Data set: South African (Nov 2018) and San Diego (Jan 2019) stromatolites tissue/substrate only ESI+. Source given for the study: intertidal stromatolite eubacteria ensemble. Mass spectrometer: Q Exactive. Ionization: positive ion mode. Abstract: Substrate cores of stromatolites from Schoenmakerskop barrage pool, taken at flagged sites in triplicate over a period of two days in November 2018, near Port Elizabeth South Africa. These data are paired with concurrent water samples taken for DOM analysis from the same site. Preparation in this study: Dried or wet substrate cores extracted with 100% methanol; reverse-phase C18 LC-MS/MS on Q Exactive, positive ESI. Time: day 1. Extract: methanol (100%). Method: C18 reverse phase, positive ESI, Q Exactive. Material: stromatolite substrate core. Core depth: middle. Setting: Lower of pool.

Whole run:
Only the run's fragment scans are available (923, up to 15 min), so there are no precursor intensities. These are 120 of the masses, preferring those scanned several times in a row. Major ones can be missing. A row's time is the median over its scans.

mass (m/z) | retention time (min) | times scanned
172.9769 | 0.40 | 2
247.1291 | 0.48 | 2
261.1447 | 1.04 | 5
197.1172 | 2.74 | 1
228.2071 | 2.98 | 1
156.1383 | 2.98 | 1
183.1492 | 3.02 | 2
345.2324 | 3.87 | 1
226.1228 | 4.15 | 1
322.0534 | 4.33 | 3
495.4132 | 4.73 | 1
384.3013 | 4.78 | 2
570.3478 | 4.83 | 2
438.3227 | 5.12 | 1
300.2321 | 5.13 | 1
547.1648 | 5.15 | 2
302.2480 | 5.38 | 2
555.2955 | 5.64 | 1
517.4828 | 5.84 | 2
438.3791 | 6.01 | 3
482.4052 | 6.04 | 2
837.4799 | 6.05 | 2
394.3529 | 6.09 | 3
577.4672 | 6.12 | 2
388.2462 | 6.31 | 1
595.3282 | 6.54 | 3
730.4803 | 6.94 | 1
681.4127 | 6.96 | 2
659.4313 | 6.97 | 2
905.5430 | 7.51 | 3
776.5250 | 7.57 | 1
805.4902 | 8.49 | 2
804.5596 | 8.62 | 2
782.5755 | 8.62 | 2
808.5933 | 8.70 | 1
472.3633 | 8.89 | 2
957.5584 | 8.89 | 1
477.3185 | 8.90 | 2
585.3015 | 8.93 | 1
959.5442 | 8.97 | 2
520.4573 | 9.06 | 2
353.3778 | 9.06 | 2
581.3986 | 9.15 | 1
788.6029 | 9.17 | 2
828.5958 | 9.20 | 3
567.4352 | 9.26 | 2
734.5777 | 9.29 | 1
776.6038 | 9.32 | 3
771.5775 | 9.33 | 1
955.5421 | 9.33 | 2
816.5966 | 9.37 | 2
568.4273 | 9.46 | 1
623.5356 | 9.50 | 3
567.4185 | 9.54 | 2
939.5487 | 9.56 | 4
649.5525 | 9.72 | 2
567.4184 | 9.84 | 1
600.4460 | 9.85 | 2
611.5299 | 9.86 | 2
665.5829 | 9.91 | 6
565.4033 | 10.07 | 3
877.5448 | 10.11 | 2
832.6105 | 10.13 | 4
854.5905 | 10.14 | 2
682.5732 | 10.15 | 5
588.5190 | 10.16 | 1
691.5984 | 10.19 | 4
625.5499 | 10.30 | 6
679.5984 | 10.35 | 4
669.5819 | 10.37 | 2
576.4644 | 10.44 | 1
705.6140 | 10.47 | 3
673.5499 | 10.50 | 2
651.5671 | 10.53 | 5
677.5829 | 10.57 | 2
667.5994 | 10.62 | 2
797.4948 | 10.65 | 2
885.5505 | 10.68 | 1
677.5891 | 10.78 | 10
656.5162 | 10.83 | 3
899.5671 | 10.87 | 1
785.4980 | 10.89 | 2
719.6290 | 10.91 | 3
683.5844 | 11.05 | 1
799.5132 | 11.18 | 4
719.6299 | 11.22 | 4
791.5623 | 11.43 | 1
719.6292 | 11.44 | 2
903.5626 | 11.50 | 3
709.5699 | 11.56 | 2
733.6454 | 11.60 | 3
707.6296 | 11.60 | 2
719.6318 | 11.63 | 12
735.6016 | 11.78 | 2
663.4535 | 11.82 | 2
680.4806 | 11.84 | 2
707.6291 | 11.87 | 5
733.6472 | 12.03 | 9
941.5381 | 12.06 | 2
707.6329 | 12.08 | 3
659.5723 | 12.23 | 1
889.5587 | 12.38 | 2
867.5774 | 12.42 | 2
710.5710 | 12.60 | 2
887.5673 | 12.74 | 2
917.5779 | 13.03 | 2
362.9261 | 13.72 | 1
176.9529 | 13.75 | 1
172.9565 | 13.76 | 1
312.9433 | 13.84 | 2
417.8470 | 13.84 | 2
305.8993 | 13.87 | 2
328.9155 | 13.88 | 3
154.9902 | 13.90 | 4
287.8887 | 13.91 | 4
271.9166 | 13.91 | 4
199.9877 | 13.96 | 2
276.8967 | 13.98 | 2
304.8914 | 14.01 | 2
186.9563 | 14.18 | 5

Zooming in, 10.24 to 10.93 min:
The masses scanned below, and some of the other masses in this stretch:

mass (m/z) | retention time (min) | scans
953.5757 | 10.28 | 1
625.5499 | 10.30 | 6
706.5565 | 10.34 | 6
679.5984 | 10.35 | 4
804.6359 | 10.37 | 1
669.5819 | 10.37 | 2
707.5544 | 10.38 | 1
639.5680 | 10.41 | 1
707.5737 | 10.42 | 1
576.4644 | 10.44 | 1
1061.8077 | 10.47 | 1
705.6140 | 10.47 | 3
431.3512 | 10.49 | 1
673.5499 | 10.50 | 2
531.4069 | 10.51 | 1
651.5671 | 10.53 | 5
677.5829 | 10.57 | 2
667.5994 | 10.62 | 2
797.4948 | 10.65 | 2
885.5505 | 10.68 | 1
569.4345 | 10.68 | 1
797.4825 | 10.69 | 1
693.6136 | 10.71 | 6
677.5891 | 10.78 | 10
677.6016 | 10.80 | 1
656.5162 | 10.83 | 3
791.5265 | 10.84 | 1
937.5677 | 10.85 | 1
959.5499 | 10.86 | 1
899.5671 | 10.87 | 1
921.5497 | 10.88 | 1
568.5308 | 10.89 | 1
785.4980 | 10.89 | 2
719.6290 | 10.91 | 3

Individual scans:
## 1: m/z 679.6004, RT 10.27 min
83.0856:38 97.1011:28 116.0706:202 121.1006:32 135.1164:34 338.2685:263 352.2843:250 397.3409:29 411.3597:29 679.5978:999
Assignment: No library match. Candidate ion formulas, none certain: C41H79N2O5+, score 0.29. Small ions: 135.1164 C10H15+, 121.1006 C9H13+, 116.0706 C5H10NO2+, 97.1011 C7H13+, 83.0856 C6H11+.

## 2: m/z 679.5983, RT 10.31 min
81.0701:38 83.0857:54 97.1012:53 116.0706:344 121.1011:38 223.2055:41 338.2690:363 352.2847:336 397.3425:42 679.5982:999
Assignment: Ion formula probably C41H79N2O5+. Estimated probability 0.59.
Peaks:
- m/z 81.0701 C6H9+
- m/z 83.0857 C6H11+
- m/z 97.1012 C7H13+
- m/z 116.0706 C5H10NO2+
- m/z 121.1011 C9H13+
- m/z 223.2055 C15H27O+
- m/z 338.2690 C20H36NO3+
- m/z 352.2847 C21H38NO3+
- m/z 397.3425 C23H45N2O3+
- m/z 679.5982 C41H79N2O5+ (precursor)
Chance of each structure for C41H78N2O5 [M+H]+:
- CCCCCCCCC=CCCCCCCCC(=O)OC(CCCCCCCCC)CCCCCCCC(=O)NC(CCCN)C(=O)O 0.13
- CCCCCCCCC=CCCCCCCCC(=O)OC(CCCCCCCCCCCCCCC)CC(=O)NC(CCCN)C(=O)O (in silico) 0.04
- not listed 0.83

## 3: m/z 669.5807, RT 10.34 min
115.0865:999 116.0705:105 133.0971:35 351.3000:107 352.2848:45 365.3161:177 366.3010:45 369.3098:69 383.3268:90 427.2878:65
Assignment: Likely formula C39H76N2O6 ([M+H]+, ion C39H77N2O6+). Estimated probability 0.94. Likely class: Carboxylic acids and derivatives.
Peaks:
- m/z 115.0865 C5H11N2O+
- m/z 116.0705 C5H10NO2+
- m/z 351.3000 C21H39N2O2+
- m/z 352.2848 C21H38NO3+
- m/z 365.3161 C22H41N2O2+
- m/z 366.3010 C22H40NO3+
- m/z 369.3098 C21H41N2O3+
- m/z 383.3268 C22H43N2O3+
Chance of each structure for C39H76N2O6 [M+H]+:
- CCCCCCCCCCCCCCCC(CC(=O)NC(CCCN)C(=O)O)OC(=O)CC(O)CCCCCCCCCCCCC (in silico) 0.06
- CC(C)CCCCCCCCCCCC(O)CC(=O)OC(CCCCCCCCCCCC(C)C)CC(=O)NC(CCCN)C(=O)O (in silico) 0.04
- not listed 0.90

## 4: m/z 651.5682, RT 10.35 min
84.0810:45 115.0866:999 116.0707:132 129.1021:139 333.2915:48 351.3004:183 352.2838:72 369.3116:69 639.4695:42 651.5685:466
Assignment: Likely formula C39H74N2O5 ([M+H]+, ion C39H75N2O5+). Estimated probability 0.95. Likely class: Carboxylic acids and derivatives.
Peaks:
- m/z 84.0810 C5H10N+
- m/z 115.0866 C5H11N2O+
- m/z 116.0707 C5H10NO2+
- m/z 129.1021 C6H13N2O+
- m/z 333.2915 C21H37N2O+
- m/z 351.3004 C21H39N2O2+
- m/z 352.2838 C21H38NO3+
- m/z 369.3116 C21H41N2O3+
- m/z 651.5685 C39H75N2O5+ (precursor)
Chance of each structure for C39H74N2O5 [M+H]+:
- CCCCCCCCC=CCCCCCCCC(=O)OC(CCCCCCCCCCCCC)CC(=O)NC(CCCN)C(=O)O (in silico) 0.09
- CCCCCCCCC=CCCCCCCCC(=O)OC(CCCCCCCC)CCCCCCC(=O)NC(CCCN)C(=O)O 0.07
- not listed 0.84

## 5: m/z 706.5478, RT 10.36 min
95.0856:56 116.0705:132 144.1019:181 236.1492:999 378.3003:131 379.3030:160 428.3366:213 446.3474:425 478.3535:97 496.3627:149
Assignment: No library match. No formula scored well. Small ions: 144.1019 C7H14NO2+, 116.0705 C5H10NO2+, 95.0856 C7H11+.

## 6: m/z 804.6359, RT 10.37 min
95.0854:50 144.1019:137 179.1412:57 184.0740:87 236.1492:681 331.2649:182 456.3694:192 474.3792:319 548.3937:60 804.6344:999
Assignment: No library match. No formula scored well. Small ions: 144.1019 C7H14NO2+, 95.0854 C7H11+.

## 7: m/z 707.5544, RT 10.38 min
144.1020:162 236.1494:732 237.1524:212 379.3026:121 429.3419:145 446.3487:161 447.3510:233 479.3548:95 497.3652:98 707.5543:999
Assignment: Ion formula C39H76N2NaO7+; adduct and structure open. Another ion of the same compound would help confirm this. Estimated probability 0.93.
Peaks:
- m/z 144.1020 C7H14NO2+
- m/z 236.1494 C10H22NO5+
- m/z 446.3487 C24H48NO6+
- m/z 707.5543 C39H76N2NaO7+ (precursor)

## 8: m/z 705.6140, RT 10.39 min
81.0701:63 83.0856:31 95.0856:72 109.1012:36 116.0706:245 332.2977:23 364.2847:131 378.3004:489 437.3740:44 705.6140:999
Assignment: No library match. Candidate ion formulas, none certain: C43H81N2O5+, score 0.50. Under C43H81N2O5+: fragments: 437.3740 C26H49N2O3+, 378.3004 C23H40NO3+, 364.2847 C22H38NO3+, 116.0706 C5H10NO2+, 109.1012 C8H13+, 95.0856 C7H11+, 83.0856 C6H11+, 81.0701 C6H9+.

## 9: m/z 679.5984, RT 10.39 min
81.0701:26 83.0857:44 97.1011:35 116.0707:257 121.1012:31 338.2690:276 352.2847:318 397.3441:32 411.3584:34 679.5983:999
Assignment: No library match. Candidate ion formulas, none certain: C41H79N2O5+, score 0.44. Small ions: 121.1012 C9H13+, 116.0707 C5H10NO2+, 97.1011 C7H13+, 83.0857 C6H11+, 81.0701 C6H9+.

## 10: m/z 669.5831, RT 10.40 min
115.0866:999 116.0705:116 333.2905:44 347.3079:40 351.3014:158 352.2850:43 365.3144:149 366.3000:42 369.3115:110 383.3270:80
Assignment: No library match. No formula scored well. Small ions: 116.0705 C5H10NO2+, 115.0866 C5H11N2O+.

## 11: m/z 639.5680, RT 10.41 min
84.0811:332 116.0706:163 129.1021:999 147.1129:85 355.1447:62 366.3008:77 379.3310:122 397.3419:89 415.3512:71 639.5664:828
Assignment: Likely formula C38H74N2O5 ([M+H]+, ion C38H75N2O5+). Estimated probability 0.96. Likely class: Carboxylic acids and derivatives.
Peaks:
- m/z 84.0811 C5H10N+
- m/z 116.0706 C5H10NO2+
- m/z 129.1021 C6H13N2O+
- m/z 147.1129 C6H15N2O2+
- m/z 366.3008 C22H40NO3+
- m/z 379.3310 C23H43N2O2+
- m/z 397.3419 C23H45N2O3+
- m/z 415.3512 C23H47N2O4+
- m/z 639.5664 C38H75N2O5+ (precursor)
Chance of each structure for C38H74N2O5 [M+H]+:
- CCCCCCCCCCCCCCC(=O)OC(CCCCCCCCC)CCCCCCCC(=O)NC(CCCN)C(=O)O 0.11
- CC(C)CCCCCCCCCCCC(=O)OC(CCCCCCCCCCCC(C)C)CC(=O)NC(CCCCN)C(=O)O (in silico) 0.04
- not listed 0.85

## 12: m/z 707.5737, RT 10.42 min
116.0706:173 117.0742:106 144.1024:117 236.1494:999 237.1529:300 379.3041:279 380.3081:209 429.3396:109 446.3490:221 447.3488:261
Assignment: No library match. No formula scored well. Small ions: 144.1024 C7H14NO2+, 116.0706 C5H10NO2+.

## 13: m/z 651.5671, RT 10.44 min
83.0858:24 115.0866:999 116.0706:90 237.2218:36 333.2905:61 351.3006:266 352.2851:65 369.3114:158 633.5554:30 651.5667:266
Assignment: Likely formula C39H74N2O5 ([M+H]+, ion C39H75N2O5+). Estimated probability 0.99.
Peaks:
- m/z 115.0866 C5H11N2O+
- m/z 116.0706 C5H10NO2+
- m/z 333.2905 C21H37N2O+
- m/z 351.3006 C21H39N2O2+
- m/z 352.2851 C21H38NO3+
- m/z 369.3114 C21H41N2O3+
- m/z 651.5667 C39H75N2O5+ (precursor)
Chance of each structure for C39H74N2O5 [M+H]+:
- CCCCCCCCC=CCCCCCCCC(=O)OC(CCCCCCCCCCCCC)CC(=O)NC(CCCN)C(=O)O (in silico) 0.09
- CCCCCCCCC=CCCCCCCCC(=O)OC(CCCCCCCC)CCCCCCC(=O)NC(CCCN)C(=O)O 0.07
- not listed 0.84

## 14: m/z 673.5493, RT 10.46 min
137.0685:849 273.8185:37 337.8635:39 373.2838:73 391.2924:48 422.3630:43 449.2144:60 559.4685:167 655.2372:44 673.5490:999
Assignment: Comes out with scan 4, and together they fit one molecule, C39H74N2O5, as [M+H]+ there and [M+Na]+ here. The ion is then C39H74N2NaO5+.
Peaks:
- m/z 137.0685 C5H10N2NaO+
- m/z 373.2838 C21H38N2NaO2+
- m/z 391.2924 C21H40N2NaO3+
- m/z 422.3630 C26H48NO3+
- m/z 559.4685 C34H64NaO4+
- m/z 673.5490 C39H74N2NaO5+ (precursor)

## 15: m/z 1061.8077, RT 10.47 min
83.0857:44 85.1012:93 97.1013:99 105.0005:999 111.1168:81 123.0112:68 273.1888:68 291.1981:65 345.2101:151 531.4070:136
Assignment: Ion formula probably C60H117O10S2+. Estimated probability 0.58.
Peaks:
- m/z 83.0857 C6H11+
- m/z 85.1012 C6H13+
- m/z 97.1013 C7H13+
- m/z 105.0005 C3H5O2S+
- m/z 111.1168 C8H15+
- m/z 123.0112 C3H7O3S+
- m/z 273.1888 C15H29O2S+
- m/z 291.1981 C15H31O3S+
- m/z 345.2101 C18H33O4S+

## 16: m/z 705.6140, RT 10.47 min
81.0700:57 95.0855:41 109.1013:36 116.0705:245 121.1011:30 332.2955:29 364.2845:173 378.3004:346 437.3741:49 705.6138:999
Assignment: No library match. Candidate ion formulas, none certain: C43H81N2O5+, score 0.24. Small ions: 121.1011 C9H13+, 116.0705 C5H10NO2+, 109.1013 C8H13+, 95.0855 C7H11+, 81.0700 C6H9+.

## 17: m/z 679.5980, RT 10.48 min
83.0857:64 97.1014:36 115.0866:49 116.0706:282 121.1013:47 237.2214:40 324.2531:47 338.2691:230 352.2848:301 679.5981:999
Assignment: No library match. Candidate ion formulas, none certain: C41H79N2O5+, score 0.66. Under C41H79N2O5+: fragments: 352.2848 C21H38NO3+, 338.2691 C20H36NO3+, 324.2531 C19H34NO3+, 237.2214 C16H29O+, 121.1013 C9H13+, 116.0706 C5H10NO2+, 115.0866 C5H11N2O+, 97.1014 C7H13+, 83.0857 C6H11+.

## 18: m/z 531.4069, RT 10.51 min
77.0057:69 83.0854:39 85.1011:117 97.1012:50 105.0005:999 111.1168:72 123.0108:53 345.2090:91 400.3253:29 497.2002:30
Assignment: Likely formula C30H58O5S ([M+H]+, ion C30H59O5S+). Estimated probability 0.97. Likely class: Carboxylic acids and derivatives.
Peaks:
- m/z 77.0057 C2H5OS+
- m/z 85.1011 C6H13+
- m/z 97.1012 C7H13+
- m/z 105.0005 C3H5O2S+
- m/z 111.1168 C8H15+
- m/z 123.0108 C3H7O3S+
- m/z 345.2090 C18H33O4S+
Chance of each structure for C30H58O5S [M+H]+:
- Didodecyl 3,3'-sulphinylbispropionate, CCCCCCCCCCCCOC(=O)CC[S+]([O-])CCC(=O)OCCCCCCCCCCCC 0.44
- CCCCCCCCCCCCOC(=O)CCSCCC(=O)OCCCCCCC(O)CCCCC 0.04
- CCCCCCCCCCCCOC(=O)CCSCC(O)C(=O)OCCCCCCCCCCCC 0.03
- CCCCCCCCCCCCOC(=O)CCSCCC(=O)OCCCCCCCCCCCCO (in silico) 0.03
- not listed 0.46

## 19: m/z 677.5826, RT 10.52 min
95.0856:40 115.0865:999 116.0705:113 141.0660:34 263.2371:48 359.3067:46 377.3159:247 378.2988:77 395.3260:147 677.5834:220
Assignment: Likely formula C41H76N2O5 ([M+H]+, ion C41H77N2O5+). Estimated probability 0.92. Likely class: Carboxylic acids and derivatives.
Peaks:
- m/z 115.0865 C5H11N2O+
- m/z 116.0705 C5H10NO2+
- m/z 263.2371 C18H31O+
- m/z 359.3067 C23H39N2O+
- m/z 377.3159 C23H41N2O2+
- m/z 378.2988 C23H40NO3+
- m/z 395.3260 C23H43N2O3+
- m/z 677.5834 C41H77N2O5+ (precursor)
Chance of each structure for C41H76N2O5 [M+H]+:
- CCCCCCCCC=CCCCCCCCC(=O)OC(C=CCCCCCCCC)CCCCCCC(=O)NC(CCCN)C(=O)O 0.06
- CCCCCCCCC=CCCCCCCCC(=O)OC(CCCCCC=CCCCCCCCC)CC(=O)NC(CCCN)C(=O)O (in silico) 0.05
- not listed 0.89

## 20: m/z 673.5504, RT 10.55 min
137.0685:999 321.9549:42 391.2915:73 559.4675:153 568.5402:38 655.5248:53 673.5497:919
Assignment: Elutes with scan 4, and the two masses fit one molecule, C39H74N2O5, as [M+H]+ there and [M+Na]+ here. The ion is then C39H74N2NaO5+.
Peaks:
- m/z 137.0685 C5H10N2NaO+
- m/z 391.2915 C21H40N2NaO3+
- m/z 559.4675 C34H64NaO4+
- m/z 673.5497 C39H74N2NaO5+ (precursor)

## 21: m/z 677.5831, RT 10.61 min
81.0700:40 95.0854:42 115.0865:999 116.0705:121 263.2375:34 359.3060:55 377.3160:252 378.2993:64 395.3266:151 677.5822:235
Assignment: Likely formula C41H76N2O5 ([M+H]+, ion C41H77N2O5+). Estimated probability 0.92. Likely class: Carboxylic acids and derivatives.
Peaks:
- m/z 95.0854 C7H11+
- m/z 115.0865 C5H11N2O+
- m/z 116.0705 C5H10NO2+
- m/z 359.3060 C23H39N2O+
- m/z 377.3160 C23H41N2O2+
- m/z 378.2993 C23H40NO3+
- m/z 395.3266 C23H43N2O3+
- m/z 677.5822 C41H77N2O5+ (precursor)
Chance of each structure for C41H76N2O5 [M+H]+:
- CCCCCCCCC=CCCCCCCCC(=O)OC(C=CCCCCCCCC)CCCCCCC(=O)NC(CCCN)C(=O)O 0.06
- CCCCCCCCC=CCCCCCCCC(=O)OC(CCCCCC=CCCCCCCCC)CC(=O)NC(CCCN)C(=O)O (in silico) 0.05
- not listed 0.89

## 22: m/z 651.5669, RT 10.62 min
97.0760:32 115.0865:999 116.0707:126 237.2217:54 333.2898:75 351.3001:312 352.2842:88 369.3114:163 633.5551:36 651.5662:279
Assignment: Likely formula C39H74N2O5 ([M+H]+, ion C39H75N2O5+). Estimated probability 0.99. Likely class: Carboxylic acids and derivatives.
Peaks:
- m/z 115.0865 C5H11N2O+
- m/z 116.0707 C5H10NO2+
- m/z 237.2217 C16H29O+
- m/z 333.2898 C21H37N2O+
- m/z 351.3001 C21H39N2O2+
- m/z 352.2842 C21H38NO3+
- m/z 369.3114 C21H41N2O3+
- m/z 651.5662 C39H75N2O5+ (precursor)
Chance of each structure for C39H74N2O5 [M+H]+:
- CCCCCCCCC=CCCCCCCCC(=O)OC(CCCCCCCCCCCCC)CC(=O)NC(CCCN)C(=O)O (in silico) 0.09
- CCCCCCCCC=CCCCCCCCC(=O)OC(CCCCCCCC)CCCCCCC(=O)NC(CCCN)C(=O)O 0.07
- not listed 0.84

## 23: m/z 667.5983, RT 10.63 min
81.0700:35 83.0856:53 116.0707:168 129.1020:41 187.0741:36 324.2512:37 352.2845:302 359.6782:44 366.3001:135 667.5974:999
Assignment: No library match. No formula scored well. Small ions: 116.0707 C5H10NO2+, 83.0856 C6H11+, 81.0700 C6H9+.

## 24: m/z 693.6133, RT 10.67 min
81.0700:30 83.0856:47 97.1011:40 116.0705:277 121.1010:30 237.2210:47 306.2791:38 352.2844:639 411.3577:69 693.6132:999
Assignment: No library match. Candidate ion formulas, none certain: C42H81N2O5+, score 0.43. Small ions: 116.0705 C5H10NO2+, 97.1011 C7H13+, 83.0856 C6H11+.

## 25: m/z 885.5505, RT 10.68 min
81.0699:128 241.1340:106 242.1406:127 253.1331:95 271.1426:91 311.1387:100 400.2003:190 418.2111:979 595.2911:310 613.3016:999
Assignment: Ion formula probably C55H73N4O6+. Estimated probability 0.61. Likely class: Tetrapyrroles and derivatives.
Peaks:
- m/z 81.0699 C6H9+
- m/z 241.1340 C15H17N2O+
- m/z 242.1406 C15H18N2O+•
- m/z 253.1331 C16H17N2O+
- m/z 271.1426 C16H19N2O2+
- m/z 311.1387 C18H19N2O3+
- m/z 400.2003 C25H26N3O2+
- m/z 418.2111 C25H28N3O3+
- m/z 595.2911 C35H39N4O5+
- m/z 613.3016 C35H41N4O6+
Chance of each structure for C55H72N4O6 [M+H]+:
- CCC1C2=Cc3[nH]c4c(c3C)C(=O)C(C(=O)OC)C4=C3NC(=Cc4[nH]c(c(C(C)=O)c4C)C=C(N2)C1C)C(C)C3CCC(=O)OCC=C(C)CCC=C(C)CCC=C(C)CCC=C(C)C 0.16
- CCC1c2cc3[nH]c4c(c5nc(cc6[nH]c(cc(n2)C1C)c(=C(C)O)c6C)C(C)C5CCC(=O)OCC=C(C)CCC=C(C)CCC=C(C)CCC=C(C)C)C(C(=O)OC)C(O)=c4c3C 0.09
- not listed 0.75

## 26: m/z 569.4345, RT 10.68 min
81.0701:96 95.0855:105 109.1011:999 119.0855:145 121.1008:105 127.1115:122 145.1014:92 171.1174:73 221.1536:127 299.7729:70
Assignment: Likely formula C40H56O2 ([M+H]+, ion C40H57O2+). Estimated probability 0.86. Likely class: Prenol lipids. This scan alone may not settle the call.
Peaks:
- m/z 81.0701 C6H9+
- m/z 95.0855 C7H11+
- m/z 109.1011 C8H13+
- m/z 119.0855 C9H11+
- m/z 121.1008 C9H13+
- m/z 127.1115 C8H15O+
- m/z 145.1014 C11H13+
- m/z 171.1174 C13H15+
- m/z 221.1536 C14H21O2+
Chance of each structure for C40H56O2 [M+H]+:
- Zeaxanthin, CC(C=CC=C(C)C=CC1=C(C)CC(O)CC1(C)C)=CC=CC=C(C)C=CC=C(C)C=CC1=C(C)CC(O)CC1(C)C 0.29
- CC(C=CC=C(C)C=CC1=C(C)CCCC1(C)C)=CC=CC=C(C)C=CC=C(C)C1=CC2C(C)(C)CC(O)CC2(C)O1 0.04
- Cryptocapsin, CC(C=CC=C(C)C=CC(=O)C1(C)CC(O)CC1(C)C)=CC=CC=C(C)C=CC=C(C)C=CC1=C(C)CCCC1(C)C 0.04
- not listed 0.63

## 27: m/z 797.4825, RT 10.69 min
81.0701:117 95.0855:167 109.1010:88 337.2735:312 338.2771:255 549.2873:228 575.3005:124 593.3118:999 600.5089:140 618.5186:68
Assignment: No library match. No formula scored well. Small ions: 109.1010 C8H13+, 95.0855 C7H11+, 81.0701 C6H9+.

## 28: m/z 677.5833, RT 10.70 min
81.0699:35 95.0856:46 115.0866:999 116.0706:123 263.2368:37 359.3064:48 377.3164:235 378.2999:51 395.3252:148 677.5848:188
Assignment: Likely formula C41H76N2O5 ([M+H]+, ion C41H77N2O5+). Estimated probability 0.92. Likely class: Carboxylic acids and derivatives.
Peaks:
- m/z 95.0856 C7H11+
- m/z 115.0866 C5H11N2O+
- m/z 116.0706 C5H10NO2+
- m/z 359.3064 C23H39N2O+
- m/z 377.3164 C23H41N2O2+
- m/z 378.2999 C23H40NO3+
- m/z 395.3252 C23H43N2O3+
- m/z 677.5848 C41H77N2O5+ (precursor)
Chance of each structure for C41H76N2O5 [M+H]+:
- CCCCCCCCC=CCCCCCCCC(=O)OC(C=CCCCCCCCC)CCCCCCC(=O)NC(CCCN)C(=O)O 0.06
- CCCCCCCCC=CCCCCCCCC(=O)OC(CCCCCC=CCCCCCCCC)CC(=O)NC(CCCN)C(=O)O (in silico) 0.05
- not listed 0.89

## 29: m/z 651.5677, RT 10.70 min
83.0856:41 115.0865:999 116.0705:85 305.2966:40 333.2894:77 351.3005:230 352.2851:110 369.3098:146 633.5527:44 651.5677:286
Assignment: Likely formula C39H74N2O5 ([M+H]+, ion C39H75N2O5+). Estimated probability 0.97. Likely class: Carboxylic acids and derivatives.
Peaks:
- m/z 83.0856 C6H11+
- m/z 115.0865 C5H11N2O+
- m/z 116.0705 C5H10NO2+
- m/z 333.2894 C21H37N2O+
- m/z 351.3005 C21H39N2O2+
- m/z 352.2851 C21H38NO3+
- m/z 369.3098 C21H41N2O3+
- m/z 633.5527 C39H73N2O4+
- m/z 651.5677 C39H75N2O5+ (precursor)
Chance of each structure for C39H74N2O5 [M+H]+:
- CCCCCCCCC=CCCCCCCCC(=O)OC(CCCCCCCCCCCCC)CC(=O)NC(CCCN)C(=O)O (in silico) 0.09
- CCCCCCCCC=CCCCCCCCC(=O)OC(CCCCCCCC)CCCCCCC(=O)NC(CCCN)C(=O)O 0.07
- not listed 0.84

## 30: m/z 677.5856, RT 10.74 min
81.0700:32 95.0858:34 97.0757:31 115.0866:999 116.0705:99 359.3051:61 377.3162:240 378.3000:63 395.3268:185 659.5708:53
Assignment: Likely formula C41H76N2O5 ([M+H]+, ion C41H77N2O5+). Estimated probability 0.92. Likely class: Carboxylic acids and derivatives.
Peaks:
- m/z 115.0866 C5H11N2O+
- m/z 116.0705 C5H10NO2+
- m/z 359.3051 C23H39N2O+
- m/z 377.3162 C23H41N2O2+
- m/z 378.3000 C23H40NO3+
- m/z 395.3268 C23H43N2O3+
- m/z 659.5708 C41H75N2O4+
Chance of each structure for C41H76N2O5 [M+H]+:
- CCCCCCCCC=CCCCCCCCC(=O)OC(C=CCCCCCCCC)CCCCCCC(=O)NC(CCCN)C(=O)O 0.06
- CCCCCCCCC=CCCCCCCCC(=O)OC(CCCCCC=CCCCCCCCC)CC(=O)NC(CCCN)C(=O)O (in silico) 0.05
- not listed 0.89

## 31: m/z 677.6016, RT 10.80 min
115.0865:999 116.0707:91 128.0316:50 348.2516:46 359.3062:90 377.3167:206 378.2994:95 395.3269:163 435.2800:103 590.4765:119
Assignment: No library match. No formula scored well. Small ions: 116.0707 C5H10NO2+, 115.0865 C5H11N2O+.

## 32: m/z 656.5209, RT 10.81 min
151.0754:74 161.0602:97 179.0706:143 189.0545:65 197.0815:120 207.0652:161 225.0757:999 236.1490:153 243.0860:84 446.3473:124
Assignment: Ion formula probably C39H71NNaO5+. Another ion of the same compound would help confirm this. Estimated probability 0.79.
Peaks:
- m/z 151.0754 C9H11O2+
- m/z 161.0602 C10H9O2+
- m/z 179.0706 C10H11O3+
- m/z 189.0545 C11H9O3+
- m/z 197.0815 C10H13O4+
- m/z 207.0652 C11H11O4+
- m/z 225.0757 C11H13O5+
- m/z 236.1490 C10H22NO5+

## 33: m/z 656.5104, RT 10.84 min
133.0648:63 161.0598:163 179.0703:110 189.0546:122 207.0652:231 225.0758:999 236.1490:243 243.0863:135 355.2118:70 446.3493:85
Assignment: Ion formula probably C37H70NO8+. Estimated probability 0.82. Likely class: Carboxylic acids and derivatives.
Peaks:
- m/z 133.0648 C9H9O+
- m/z 161.0598 C10H9O2+
- m/z 179.0703 C10H11O3+
- m/z 189.0546 C11H9O3+
- m/z 207.0652 C11H11O4+
- m/z 225.0758 C11H13O5+
- m/z 236.1490 C10H22NO5+
- m/z 243.0863 C11H15O6+
- m/z 355.2118 C19H31O6+
- m/z 446.3493 C24H48NO6+

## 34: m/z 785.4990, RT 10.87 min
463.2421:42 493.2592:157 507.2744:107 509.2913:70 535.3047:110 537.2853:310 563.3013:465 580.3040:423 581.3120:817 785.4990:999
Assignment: Likely formula C50H64N4O4 ([M+H]+, ion C50H65N4O4+). Estimated probability 0.75. Likely class: Tetrapyrroles and derivatives.
Peaks:
- m/z 463.2421 C36H31+
- m/z 493.2592 C31H33N4O2+
- m/z 507.2744 C32H35N4O2+
- m/z 509.2913 C32H37N4O2+
- m/z 535.3047 C34H39N4O2+
- m/z 537.2853 C33H37N4O3+
- m/z 563.3013 C35H39N4O3+
- m/z 580.3040 C35H40N4O4+•
- m/z 581.3120 C35H41N4O4+
- m/z 785.4990 C50H65N4O4+ (precursor)
Chance of each structure for C50H64N4O4 [M+H]+:
- CCCC1=C(C)c2cc3nc(cc4[nH]c(c5c6[nH]c(cc1n2)c(CC)c6C(O)=C5)C(CCC(=O)OCC=C(C)CCC=C(C)CCC=C(C)C)C4C)C(C)=C3C(C)O 0.26
- CCC1=C(C)c2cc3[nH]c(c(C)c4nc(c5c6[nH]c(cc1n2)c(CC)c6C(=O)C5)C(CCC(=O)OCC=C(C)CCC=C(C)CCC=C(C)C)C4C)c(C)c3C(C)O 0.24
- CC(C)=CCCC(C)=CCCC(C)=CCOC(=O)CCC1c2nc(cc3[nH]c(cc4nc(cc5[nH]c6c2CC(=O)c6c5C)C(CC(C)C)=C4C)c(C(C)O)c3C)C1C 0.07
- not listed 0.43

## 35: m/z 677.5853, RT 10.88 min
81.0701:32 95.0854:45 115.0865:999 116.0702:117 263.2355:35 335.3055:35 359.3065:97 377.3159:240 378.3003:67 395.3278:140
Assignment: Likely formula C41H76N2O5 ([M+H]+, ion C41H77N2O5+). Estimated probability 0.91. Likely class: Carboxylic acids and derivatives.
Peaks:
- m/z 95.0854 C7H11+
- m/z 115.0865 C5H11N2O+
- m/z 116.0702 C5H10NO2+
- m/z 359.3065 C23H39N2O+
- m/z 377.3159 C23H41N2O2+
- m/z 378.3003 C23H40NO3+
- m/z 395.3278 C23H43N2O3+
Chance of each structure for C41H76N2O5 [M+H]+:
- CCCCCCCCC=CCCCCCCCC(=O)OC(C=CCCCCCCCC)CCCCCCC(=O)NC(CCCN)C(=O)O 0.06
- CCCCCCCCC=CCCCCCCCC(=O)OC(CCCCCC=CCCCCCCCC)CC(=O)NC(CCCN)C(=O)O (in silico) 0.05
- not listed 0.89

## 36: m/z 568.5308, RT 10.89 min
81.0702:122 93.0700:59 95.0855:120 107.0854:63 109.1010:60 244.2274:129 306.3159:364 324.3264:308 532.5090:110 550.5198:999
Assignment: A weak lead: Cer 35:1;O3, C35H69NO4, [M+H]+. Estimated probability 0.57.
Peaks:
- m/z 81.0702 C6H9+
- m/z 93.0700 C7H9+
- m/z 95.0855 C7H11+
- m/z 107.0854 C8H11+
- m/z 109.1010 C8H13+
- m/z 244.2274 C14H30NO2+
- m/z 306.3159 C21H40N+
- m/z 324.3264 C21H42NO+
- m/z 532.5090 C35H66NO2+
- m/z 550.5198 C35H68NO3+

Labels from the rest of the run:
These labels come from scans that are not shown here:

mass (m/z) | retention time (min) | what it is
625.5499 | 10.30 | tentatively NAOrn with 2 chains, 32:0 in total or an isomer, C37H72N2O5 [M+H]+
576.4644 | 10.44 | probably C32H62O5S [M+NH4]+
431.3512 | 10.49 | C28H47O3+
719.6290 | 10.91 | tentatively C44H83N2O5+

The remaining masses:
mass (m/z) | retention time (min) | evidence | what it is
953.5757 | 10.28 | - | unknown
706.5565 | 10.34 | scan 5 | unknown
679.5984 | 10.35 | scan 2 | tentatively C41H79N2O5+
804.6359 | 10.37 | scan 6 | unknown
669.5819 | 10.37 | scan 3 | probably C39H76N2O6 [M+H]+
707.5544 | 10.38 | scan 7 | probably C39H76N2NaO7+
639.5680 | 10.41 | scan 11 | probably C38H74N2O5 [M+H]+
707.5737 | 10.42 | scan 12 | unknown
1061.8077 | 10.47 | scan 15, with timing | probably [2M+H]+ of the molecule that gives 531.4069 (C30H58O5S)
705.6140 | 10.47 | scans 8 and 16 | unknown
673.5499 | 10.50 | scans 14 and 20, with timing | probably [M+Na]+ of the molecule that gives 651.5671 (C39H74N2O5)
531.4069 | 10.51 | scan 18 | probably C30H58O5S [M+H]+
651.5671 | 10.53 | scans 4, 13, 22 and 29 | probably C39H74N2O5 [M+H]+
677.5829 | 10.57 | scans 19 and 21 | probably C41H76N2O5 [M+H]+
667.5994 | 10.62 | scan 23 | unknown
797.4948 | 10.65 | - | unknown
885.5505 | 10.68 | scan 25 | tentatively C55H73N4O6+
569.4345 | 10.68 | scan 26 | probably C40H56O2 [M+H]+
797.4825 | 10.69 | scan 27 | unknown
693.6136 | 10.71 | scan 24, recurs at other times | unknown (perhaps background, or a peak's tail)
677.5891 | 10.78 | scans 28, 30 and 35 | probably C41H76N2O5 [M+H]+
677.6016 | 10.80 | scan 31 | unknown
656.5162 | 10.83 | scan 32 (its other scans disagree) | tentatively C39H71NNaO5+
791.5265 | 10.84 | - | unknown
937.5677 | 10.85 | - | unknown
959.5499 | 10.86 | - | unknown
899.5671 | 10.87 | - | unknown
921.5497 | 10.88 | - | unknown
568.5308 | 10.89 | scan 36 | tentatively Cer 35:1;O3, C35H69NO4 [M+H]+
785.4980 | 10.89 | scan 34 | probably C50H64N4O4 [M+H]+

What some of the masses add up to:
- At 10.51 min, 2 masses probably come from one molecule, C30H58O5S: 531.4069 [M+H]+ and 1061.8077 [2M+H]+.
- At 10.53 min, 2 masses probably come from one molecule, C39H74N2O5: 651.5671 [M+H]+ and 673.5499 [M+Na]+.